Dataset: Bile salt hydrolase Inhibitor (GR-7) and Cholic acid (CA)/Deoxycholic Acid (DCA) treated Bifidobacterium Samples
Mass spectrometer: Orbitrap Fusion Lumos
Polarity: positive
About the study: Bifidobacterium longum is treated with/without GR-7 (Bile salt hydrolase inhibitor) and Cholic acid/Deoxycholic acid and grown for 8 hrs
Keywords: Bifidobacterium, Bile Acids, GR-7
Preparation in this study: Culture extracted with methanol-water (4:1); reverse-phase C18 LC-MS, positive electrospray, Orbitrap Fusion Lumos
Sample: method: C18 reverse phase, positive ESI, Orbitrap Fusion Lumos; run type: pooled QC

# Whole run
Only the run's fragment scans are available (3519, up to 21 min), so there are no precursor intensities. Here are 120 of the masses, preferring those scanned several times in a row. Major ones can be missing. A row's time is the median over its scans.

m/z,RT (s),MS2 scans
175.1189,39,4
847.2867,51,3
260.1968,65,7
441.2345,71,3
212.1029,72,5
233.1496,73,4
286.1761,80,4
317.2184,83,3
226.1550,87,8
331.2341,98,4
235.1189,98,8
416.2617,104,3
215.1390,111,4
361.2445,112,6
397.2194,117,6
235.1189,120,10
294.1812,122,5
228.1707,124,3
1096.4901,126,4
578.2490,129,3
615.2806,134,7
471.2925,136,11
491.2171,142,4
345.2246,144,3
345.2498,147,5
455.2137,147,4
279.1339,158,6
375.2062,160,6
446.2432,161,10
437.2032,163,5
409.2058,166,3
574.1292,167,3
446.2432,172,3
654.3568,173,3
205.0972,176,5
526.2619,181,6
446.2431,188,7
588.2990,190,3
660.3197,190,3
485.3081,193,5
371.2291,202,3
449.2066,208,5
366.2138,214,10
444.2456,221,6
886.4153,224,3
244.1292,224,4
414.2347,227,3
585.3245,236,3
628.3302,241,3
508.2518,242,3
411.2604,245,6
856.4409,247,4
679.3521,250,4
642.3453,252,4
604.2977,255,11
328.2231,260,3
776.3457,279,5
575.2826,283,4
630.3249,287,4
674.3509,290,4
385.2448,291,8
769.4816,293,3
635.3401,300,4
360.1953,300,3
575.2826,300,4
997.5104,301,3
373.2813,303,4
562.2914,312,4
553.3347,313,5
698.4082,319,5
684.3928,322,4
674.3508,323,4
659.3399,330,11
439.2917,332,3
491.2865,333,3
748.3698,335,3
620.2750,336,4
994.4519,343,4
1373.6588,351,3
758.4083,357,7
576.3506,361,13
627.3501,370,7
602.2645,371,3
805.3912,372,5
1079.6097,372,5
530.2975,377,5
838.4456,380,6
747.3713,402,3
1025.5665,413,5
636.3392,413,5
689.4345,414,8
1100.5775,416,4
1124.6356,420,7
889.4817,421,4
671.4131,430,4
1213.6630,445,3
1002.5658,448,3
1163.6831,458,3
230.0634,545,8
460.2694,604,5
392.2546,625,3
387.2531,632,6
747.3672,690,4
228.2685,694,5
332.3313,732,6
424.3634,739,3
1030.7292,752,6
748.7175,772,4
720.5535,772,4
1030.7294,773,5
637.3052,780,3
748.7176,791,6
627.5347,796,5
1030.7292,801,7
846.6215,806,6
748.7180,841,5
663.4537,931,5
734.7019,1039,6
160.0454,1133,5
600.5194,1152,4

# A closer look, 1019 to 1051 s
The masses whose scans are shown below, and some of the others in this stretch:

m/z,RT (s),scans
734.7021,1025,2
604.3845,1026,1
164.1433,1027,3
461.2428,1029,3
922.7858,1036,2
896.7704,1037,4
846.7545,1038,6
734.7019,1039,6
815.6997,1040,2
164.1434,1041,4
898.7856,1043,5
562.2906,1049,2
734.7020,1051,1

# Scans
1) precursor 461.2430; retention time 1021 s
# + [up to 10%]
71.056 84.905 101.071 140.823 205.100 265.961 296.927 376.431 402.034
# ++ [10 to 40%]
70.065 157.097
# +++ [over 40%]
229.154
Ion C20H37N4O6S+, likely [M+H]+ of C20H36N4O6S; structure open. (p = 0.98). Class: Carboxylic acids and derivatives.
Possible structures for C20H36N4O6S [M+H]+ (probability):
  CSCCC(NC(=O)C(N)C(C)O)C(=O)N1CCCC1C(=O)NC(CC(C)C)C(=O)O (in silico) (6%)
  CCC(C)C(NC(=O)C1CCCN1C(=O)C(CCSC)NC(=O)C(N)C(C)O)C(=O)O (in silico) (5%)
  none of these (89%)
Peak formulas, by exact mass:
  70.065 C4H8N+
  101.071 C4H9N2O+
  157.097 C7H13N2O2+
  205.100 C8H17N2O2S+
  229.154 C11H21N2O3+

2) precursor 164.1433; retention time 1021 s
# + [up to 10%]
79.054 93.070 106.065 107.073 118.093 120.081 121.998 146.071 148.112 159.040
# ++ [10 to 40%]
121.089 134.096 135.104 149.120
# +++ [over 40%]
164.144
Ion C11H18N+, likely [M+H]+ of C11H17N; structure open. (p = 0.96). Class: Pyridines and derivatives.
Peak formulas, by exact mass:
  79.054 C6H7+ (loss of C5H11N)
  93.070 C7H9+ (loss of C4H9N)
  106.065 C7H8N+ (loss of C4H10)
  120.081 C8H10N+ (loss of C3H8)
  121.089 C8H11N+•
  134.096 C9H12N+ (loss of C2H6)
  135.104 C9H13N+•
  148.112 C10H14N+ (loss of CH4)
  149.120 C10H15N+•
  164.144 C11H18N+ (precursor)

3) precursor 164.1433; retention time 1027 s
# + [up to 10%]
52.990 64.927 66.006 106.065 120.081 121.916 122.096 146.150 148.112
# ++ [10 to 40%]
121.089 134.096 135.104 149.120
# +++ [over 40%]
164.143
Ion C11H18N+, likely [M+H]+ of C11H17N; structure open. (p = 0.96).
Peak formulas, by exact mass:
  106.065 C7H8N+ (loss of C4H10)
  120.081 C8H10N+ (loss of C3H8)
  121.089 C8H11N+•
  122.096 C8H12N+ (loss of C3H6)
  134.096 C9H12N+ (loss of C2H6)
  135.104 C9H13N+•
  148.112 C10H14N+ (loss of CH4)
  149.120 C10H15N+•
  164.143 C11H18N+ (precursor)

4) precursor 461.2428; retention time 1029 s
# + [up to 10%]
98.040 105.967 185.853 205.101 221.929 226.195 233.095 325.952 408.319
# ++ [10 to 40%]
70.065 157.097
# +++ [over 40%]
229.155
Ion C20H37N4O6S+, likely [M+H]+ of C20H36N4O6S; structure open. (p = 0.98). Class: Carboxylic acids and derivatives.
Possible structures for C20H36N4O6S [M+H]+ (probability):
  CSCCC(NC(=O)C(N)C(C)O)C(=O)N1CCCC1C(=O)NC(CC(C)C)C(=O)O (in silico) (6%)
  CCC(C)C(NC(=O)C1CCCN1C(=O)C(CCSC)NC(=O)C(N)C(C)O)C(=O)O (in silico) (5%)
  none of these (89%)
Peak formulas, by exact mass:
  70.065 C4H8N+
  157.097 C7H13N2O2+
  229.155 C11H21N2O3+

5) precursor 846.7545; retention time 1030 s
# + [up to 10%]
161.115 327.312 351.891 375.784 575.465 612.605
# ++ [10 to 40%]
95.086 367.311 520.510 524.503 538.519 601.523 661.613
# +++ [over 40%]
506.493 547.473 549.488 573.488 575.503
The ion is C53H100NO6+. (p = 0.99). Class: Glycerolipids.
Peak formulas, by exact mass:
  95.086 C7H11+
  506.493 C33H64NO2+
  520.510 C34H66NO2+
  524.503 C33H66NO3+
  538.519 C34H68NO3+
  547.473 C35H63O4+
  549.488 C35H65O4+
  573.488 C37H65O4+
  575.465 C36H63O5+
  575.503 C37H67O4+
  661.613 C43H81O4+

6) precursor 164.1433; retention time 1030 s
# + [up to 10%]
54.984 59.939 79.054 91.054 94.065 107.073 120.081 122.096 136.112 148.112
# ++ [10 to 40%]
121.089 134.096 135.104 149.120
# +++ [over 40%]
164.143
Ion C11H18N+, likely [M+H]+ of C11H17N; structure open. (p = 0.97). Class: Pyridines and derivatives.
Peak formulas, by exact mass:
  79.054 C6H7+ (loss of C5H11N)
  91.054 C7H7+ (loss of C4H11N)
  94.065 C6H8N+ (loss of C5H10)
  120.081 C8H10N+ (loss of C3H8)
  121.089 C8H11N+•
  122.096 C8H12N+ (loss of C3H6)
  134.096 C9H12N+ (loss of C2H6)
  135.104 C9H13N+•
  136.112 C9H14N+ (loss of C2H4)
  148.112 C10H14N+ (loss of CH4)
  149.120 C10H15N+•
  164.143 C11H18N+ (precursor)

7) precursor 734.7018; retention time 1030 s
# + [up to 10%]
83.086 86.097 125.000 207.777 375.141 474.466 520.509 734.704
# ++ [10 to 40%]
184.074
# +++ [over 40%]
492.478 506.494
Formula candidates: C47H92NO4+ 0.86. Assuming C47H92NO4+: peaks explained: 520.509 C34H66NO2+, 506.494 C33H64NO2+, 492.478 C32H62NO2+, 83.086 C6H11+.

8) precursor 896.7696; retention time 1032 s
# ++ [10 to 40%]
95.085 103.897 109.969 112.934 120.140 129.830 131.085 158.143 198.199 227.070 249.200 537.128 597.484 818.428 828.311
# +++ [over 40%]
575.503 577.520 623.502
Lipid: TG 54:6 (C57H98O6, [M+NH4]+).
Peak formulas, by exact mass:
  95.085 C7H11+
  131.085 C10H11+
  227.070 C14H11O3+
  575.503 C37H67O4+
  577.520 C37H69O4+
  623.502 C41H67O4+

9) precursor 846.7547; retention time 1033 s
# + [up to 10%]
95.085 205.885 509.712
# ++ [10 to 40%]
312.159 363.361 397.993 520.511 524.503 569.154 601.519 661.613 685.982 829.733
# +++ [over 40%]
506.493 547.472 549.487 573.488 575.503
The ion is C53H100NO6+. (p = 0.99).
Peak formulas, by exact mass:
  95.085 C7H11+
  363.361 C25H47O+
  506.493 C33H64NO2+
  524.503 C33H66NO3+
  547.472 C35H63O4+
  549.487 C35H65O4+
  573.488 C37H65O4+
  575.503 C37H67O4+
  601.519 C39H69O4+
  661.613 C43H81O4+

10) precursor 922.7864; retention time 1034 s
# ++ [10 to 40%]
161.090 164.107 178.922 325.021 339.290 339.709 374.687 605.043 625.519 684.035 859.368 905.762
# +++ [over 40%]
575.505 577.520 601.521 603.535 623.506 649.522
The ion is C59H104NO6+.

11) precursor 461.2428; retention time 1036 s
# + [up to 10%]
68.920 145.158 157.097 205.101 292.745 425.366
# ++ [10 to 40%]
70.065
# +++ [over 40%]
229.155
Ion C20H37N4O6S+, likely [M+H]+ of C20H36N4O6S; structure open. (p = 0.99).
Possible structures for C20H36N4O6S [M+H]+ (probability):
  CSCCC(NC(=O)C(N)C(C)O)C(=O)N1CCCC1C(=O)NC(CC(C)C)C(=O)O (in silico) (6%)
  CCC(C)C(NC(=O)C1CCCN1C(=O)C(CCSC)NC(=O)C(N)C(C)O)C(=O)O (in silico) (5%)
  none of these (89%)
Peak formulas, by exact mass:
  70.065 C4H8N+
  145.158 C9H21O+
  157.097 C7H13N2O2+
  229.155 C11H21N2O3+

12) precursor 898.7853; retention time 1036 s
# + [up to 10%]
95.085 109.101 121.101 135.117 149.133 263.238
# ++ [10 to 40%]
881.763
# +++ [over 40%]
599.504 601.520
Lipid: TG 54:5 (C57H100O6, [M+NH4]+). Sum composition; the individual chains are not resolved.
Peak formulas, by exact mass:
  95.085 C7H11+
  121.101 C9H13+
  599.504 C39H67O4+
  601.520 C39H69O4+

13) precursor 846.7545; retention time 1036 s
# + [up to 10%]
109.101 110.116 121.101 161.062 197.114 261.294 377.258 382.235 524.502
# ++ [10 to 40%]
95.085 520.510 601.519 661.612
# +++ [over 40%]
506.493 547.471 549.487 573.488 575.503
The ion is C53H100NO6+. (p = 0.99). Class: Glycerolipids.
Peak formulas, by exact mass:
  95.085 C7H11+
  109.101 C8H13+
  121.101 C9H13+
  506.493 C33H64NO2+
  520.510 C34H66NO2+
  547.471 C35H63O4+
  549.487 C35H65O4+
  573.488 C37H65O4+
  575.503 C37H67O4+
  601.519 C39H69O4+
  661.612 C43H81O4+

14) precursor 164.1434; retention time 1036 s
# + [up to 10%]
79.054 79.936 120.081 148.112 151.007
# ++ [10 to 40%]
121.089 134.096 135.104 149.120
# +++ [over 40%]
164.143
Ion C11H18N+, likely [M+H]+ of C11H17N; structure open. (p = 0.97). Class: Pyridines and derivatives.
Peak formulas, by exact mass:
  79.054 C6H7+ (loss of C5H11N)
  120.081 C8H10N+ (loss of C3H8)
  121.089 C8H11N+•
  134.096 C9H12N+ (loss of C2H6)
  135.104 C9H13N+•
  148.112 C10H14N+ (loss of CH4)
  149.120 C10H15N+•
  164.143 C11H18N+ (precursor)

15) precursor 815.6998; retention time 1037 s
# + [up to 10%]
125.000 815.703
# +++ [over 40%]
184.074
Level 3: SM 42:1;O2 | C47H95N2O6P | [M+H]+. Sum composition; the individual chains are not resolved.
Peak formulas, by exact mass:
  125.000 C2H6O4P+
  184.074 C5H15NO4P+
  815.703 C47H96N2O6P+ (precursor)

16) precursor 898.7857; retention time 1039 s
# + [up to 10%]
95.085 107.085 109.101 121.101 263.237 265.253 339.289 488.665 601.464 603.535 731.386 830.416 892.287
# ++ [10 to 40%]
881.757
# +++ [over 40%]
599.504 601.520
Lipid: TG 54:5 (C57H100O6, [M+NH4]+).
Peak formulas, by exact mass:
  95.085 C7H11+
  263.237 C18H31O+
  599.504 C39H67O4+
  601.520 C39H69O4+
  603.535 C39H71O4+
  881.757 C57H101O6+ (loss of NH3)

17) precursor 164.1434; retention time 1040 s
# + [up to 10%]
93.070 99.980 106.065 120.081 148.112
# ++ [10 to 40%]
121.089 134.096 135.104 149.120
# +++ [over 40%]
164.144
Ion C11H18N+, likely [M+H]+ of C11H17N; structure open. (p = 0.97). Class: Pyridines and derivatives.
Peak formulas, by exact mass:
  93.070 C7H9+ (loss of C4H9N)
  106.065 C7H8N+ (loss of C4H10)
  120.081 C8H10N+ (loss of C3H8)
  121.089 C8H11N+•
  134.096 C9H12N+ (loss of C2H6)
  135.104 C9H13N+•
  148.112 C10H14N+ (loss of CH4)
  149.120 C10H15N+•
  164.144 C11H18N+ (precursor)

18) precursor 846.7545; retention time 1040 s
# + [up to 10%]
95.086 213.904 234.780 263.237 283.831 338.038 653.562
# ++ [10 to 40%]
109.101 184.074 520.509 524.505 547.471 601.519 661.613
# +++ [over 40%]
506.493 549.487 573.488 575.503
The ion is C53H100NO6+. (p = 0.99). Class: Glycerolipids.
Peak formulas, by exact mass:
  95.086 C7H11+
  109.101 C8H13+
  263.237 C18H31O+
  506.493 C33H64NO2+
  520.509 C34H66NO2+
  547.471 C35H63O4+
  549.487 C35H65O4+
  573.488 C37H65O4+
  575.503 C37H67O4+
  601.519 C39H69O4+
  661.613 C43H81O4+

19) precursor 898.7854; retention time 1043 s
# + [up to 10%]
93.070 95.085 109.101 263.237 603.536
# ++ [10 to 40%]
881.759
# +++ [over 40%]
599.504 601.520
Lipid: TG 54:5 (C57H100O6, [M+NH4]+).
Peak formulas, by exact mass:
  95.085 C7H11+
  599.504 C39H67O4+
  601.520 C39H69O4+
  603.536 C39H71O4+
  881.759 C57H101O6+ (loss of NH3)

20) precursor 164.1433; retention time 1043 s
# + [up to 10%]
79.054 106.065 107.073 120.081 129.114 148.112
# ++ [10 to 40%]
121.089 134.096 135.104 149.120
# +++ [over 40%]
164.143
Ion C11H18N+, likely [M+H]+ of C11H17N; structure open. (p = 0.97). Class: Pyridines and derivatives.
Peak formulas, by exact mass:
  79.054 C6H7+ (loss of C5H11N)
  106.065 C7H8N+ (loss of C4H10)
  120.081 C8H10N+ (loss of C3H8)
  121.089 C8H11N+•
  134.096 C9H12N+ (loss of C2H6)
  135.104 C9H13N+•
  148.112 C10H14N+ (loss of CH4)
  149.120 C10H15N+•
  164.143 C11H18N+ (precursor)

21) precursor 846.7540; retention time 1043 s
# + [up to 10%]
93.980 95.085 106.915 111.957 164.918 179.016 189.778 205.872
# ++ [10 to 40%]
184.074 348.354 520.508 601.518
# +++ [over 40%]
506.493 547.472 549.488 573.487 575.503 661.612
The ion is C53H100NO6+. (p = 0.99).
Peak formulas, by exact mass:
  95.085 C7H11+
  506.493 C33H64NO2+
  520.508 C34H66NO2+
  547.472 C35H63O4+
  549.488 C35H65O4+
  573.487 C37H65O4+
  575.503 C37H67O4+
  601.518 C39H69O4+
  661.612 C43H81O4+

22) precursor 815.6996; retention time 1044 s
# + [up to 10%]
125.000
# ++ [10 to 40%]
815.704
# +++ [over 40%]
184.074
[M+H]+ of SM 42:1;O2, C47H95N2O6P (rule-based lipid annotation).
Peak formulas, by exact mass:
  125.000 C2H6O4P+
  184.074 C5H15NO4P+
  815.704 C47H96N2O6P+ (precursor)

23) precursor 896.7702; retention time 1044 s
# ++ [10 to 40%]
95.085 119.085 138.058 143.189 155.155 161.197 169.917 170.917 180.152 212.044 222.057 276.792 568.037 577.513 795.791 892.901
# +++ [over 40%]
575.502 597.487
Ion C57H102NO6+, likely [M+NH4]+ of C57H98O6; structure open. Much of the strong signal is not assigned to this ion.

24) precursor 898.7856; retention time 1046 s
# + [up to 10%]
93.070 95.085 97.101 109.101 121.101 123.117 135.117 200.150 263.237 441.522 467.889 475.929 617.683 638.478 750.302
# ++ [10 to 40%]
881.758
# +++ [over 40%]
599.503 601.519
Lipid: TG 54:5 (C57H100O6, [M+NH4]+).
Peak formulas, by exact mass:
  95.085 C7H11+
  109.101 C8H13+
  121.101 C9H13+
  263.237 C18H31O+
  599.503 C39H67O4+
  601.519 C39H69O4+
  881.758 C57H101O6+ (loss of NH3)

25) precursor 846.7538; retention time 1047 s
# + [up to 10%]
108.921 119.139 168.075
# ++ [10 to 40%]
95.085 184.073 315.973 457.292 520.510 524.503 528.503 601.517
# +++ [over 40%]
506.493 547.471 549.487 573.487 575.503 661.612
The ion is C53H100NO6+. (p = 0.99). Class: Glycerolipids.
Peak formulas, by exact mass:
  95.085 C7H11+
  506.493 C33H64NO2+
  520.510 C34H66NO2+
  524.503 C33H66NO3+
  547.471 C35H63O4+
  549.487 C35H65O4+
  573.487 C37H65O4+
  575.503 C37H67O4+
  661.612 C43H81O4+

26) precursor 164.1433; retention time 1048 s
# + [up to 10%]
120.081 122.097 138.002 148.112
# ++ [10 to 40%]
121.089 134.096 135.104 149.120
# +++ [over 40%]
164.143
Ion C11H18N+, likely [M+H]+ of C11H17N; structure open. (p = 0.97). Class: Pyridines and derivatives.
Peak formulas, by exact mass:
  120.081 C8H10N+ (loss of C3H8)
  121.089 C8H11N+•
  122.097 C8H12N+ (loss of C3H6)
  134.096 C9H12N+ (loss of C2H6)
  135.104 C9H13N+•
  148.112 C10H14N+ (loss of CH4)
  149.120 C10H15N+•
  164.143 C11H18N+ (precursor)

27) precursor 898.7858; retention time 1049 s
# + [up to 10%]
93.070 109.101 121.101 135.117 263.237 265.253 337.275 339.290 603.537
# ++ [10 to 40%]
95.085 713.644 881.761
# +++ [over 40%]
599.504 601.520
triacylglycerol; TG 54:5; C57H100O6; [M+NH4]+.
Peak formulas, by exact mass:
  93.070 C7H9+
  95.085 C7H11+
  109.101 C8H13+
  135.117 C10H15+
  263.237 C18H31O+
  339.290 C21H39O3+
  599.504 C39H67O4+
  601.520 C39H69O4+
  713.644 C47H85O4+
  881.761 C57H101O6+ (loss of NH3)

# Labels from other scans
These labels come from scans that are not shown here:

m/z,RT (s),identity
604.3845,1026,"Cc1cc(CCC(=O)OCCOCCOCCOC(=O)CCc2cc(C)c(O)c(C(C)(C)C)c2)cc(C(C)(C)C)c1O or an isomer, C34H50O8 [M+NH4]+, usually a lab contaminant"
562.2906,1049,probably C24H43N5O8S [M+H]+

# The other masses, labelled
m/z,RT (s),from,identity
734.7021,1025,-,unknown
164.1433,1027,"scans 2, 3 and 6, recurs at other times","probably C11H17N [M+H]+ (perhaps background, or a peak's tail)"
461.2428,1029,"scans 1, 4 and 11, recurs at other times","probably C20H36N4O6S [M+H]+ (perhaps background, or a peak's tail)"
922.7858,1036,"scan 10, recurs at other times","probably C59H104NO6+ (perhaps background, or a peak's tail)"
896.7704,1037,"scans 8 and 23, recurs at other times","TG 54:6, C57H98O6 [M+NH4]+ (perhaps background, or a peak's tail)"
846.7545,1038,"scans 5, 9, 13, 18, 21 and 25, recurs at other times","C53H100NO6+ (perhaps background, or a peak's tail)"
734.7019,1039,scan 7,unknown
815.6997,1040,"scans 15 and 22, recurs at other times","SM 42:1;O2, C47H95N2O6P [M+H]+ (perhaps background, or a peak's tail)"
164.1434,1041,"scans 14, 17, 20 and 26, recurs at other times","probably C11H17N [M+H]+ (perhaps background, or a peak's tail)"
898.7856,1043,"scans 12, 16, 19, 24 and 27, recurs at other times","TG 54:5, C57H100O6 [M+NH4]+ (perhaps background, or a peak's tail)"
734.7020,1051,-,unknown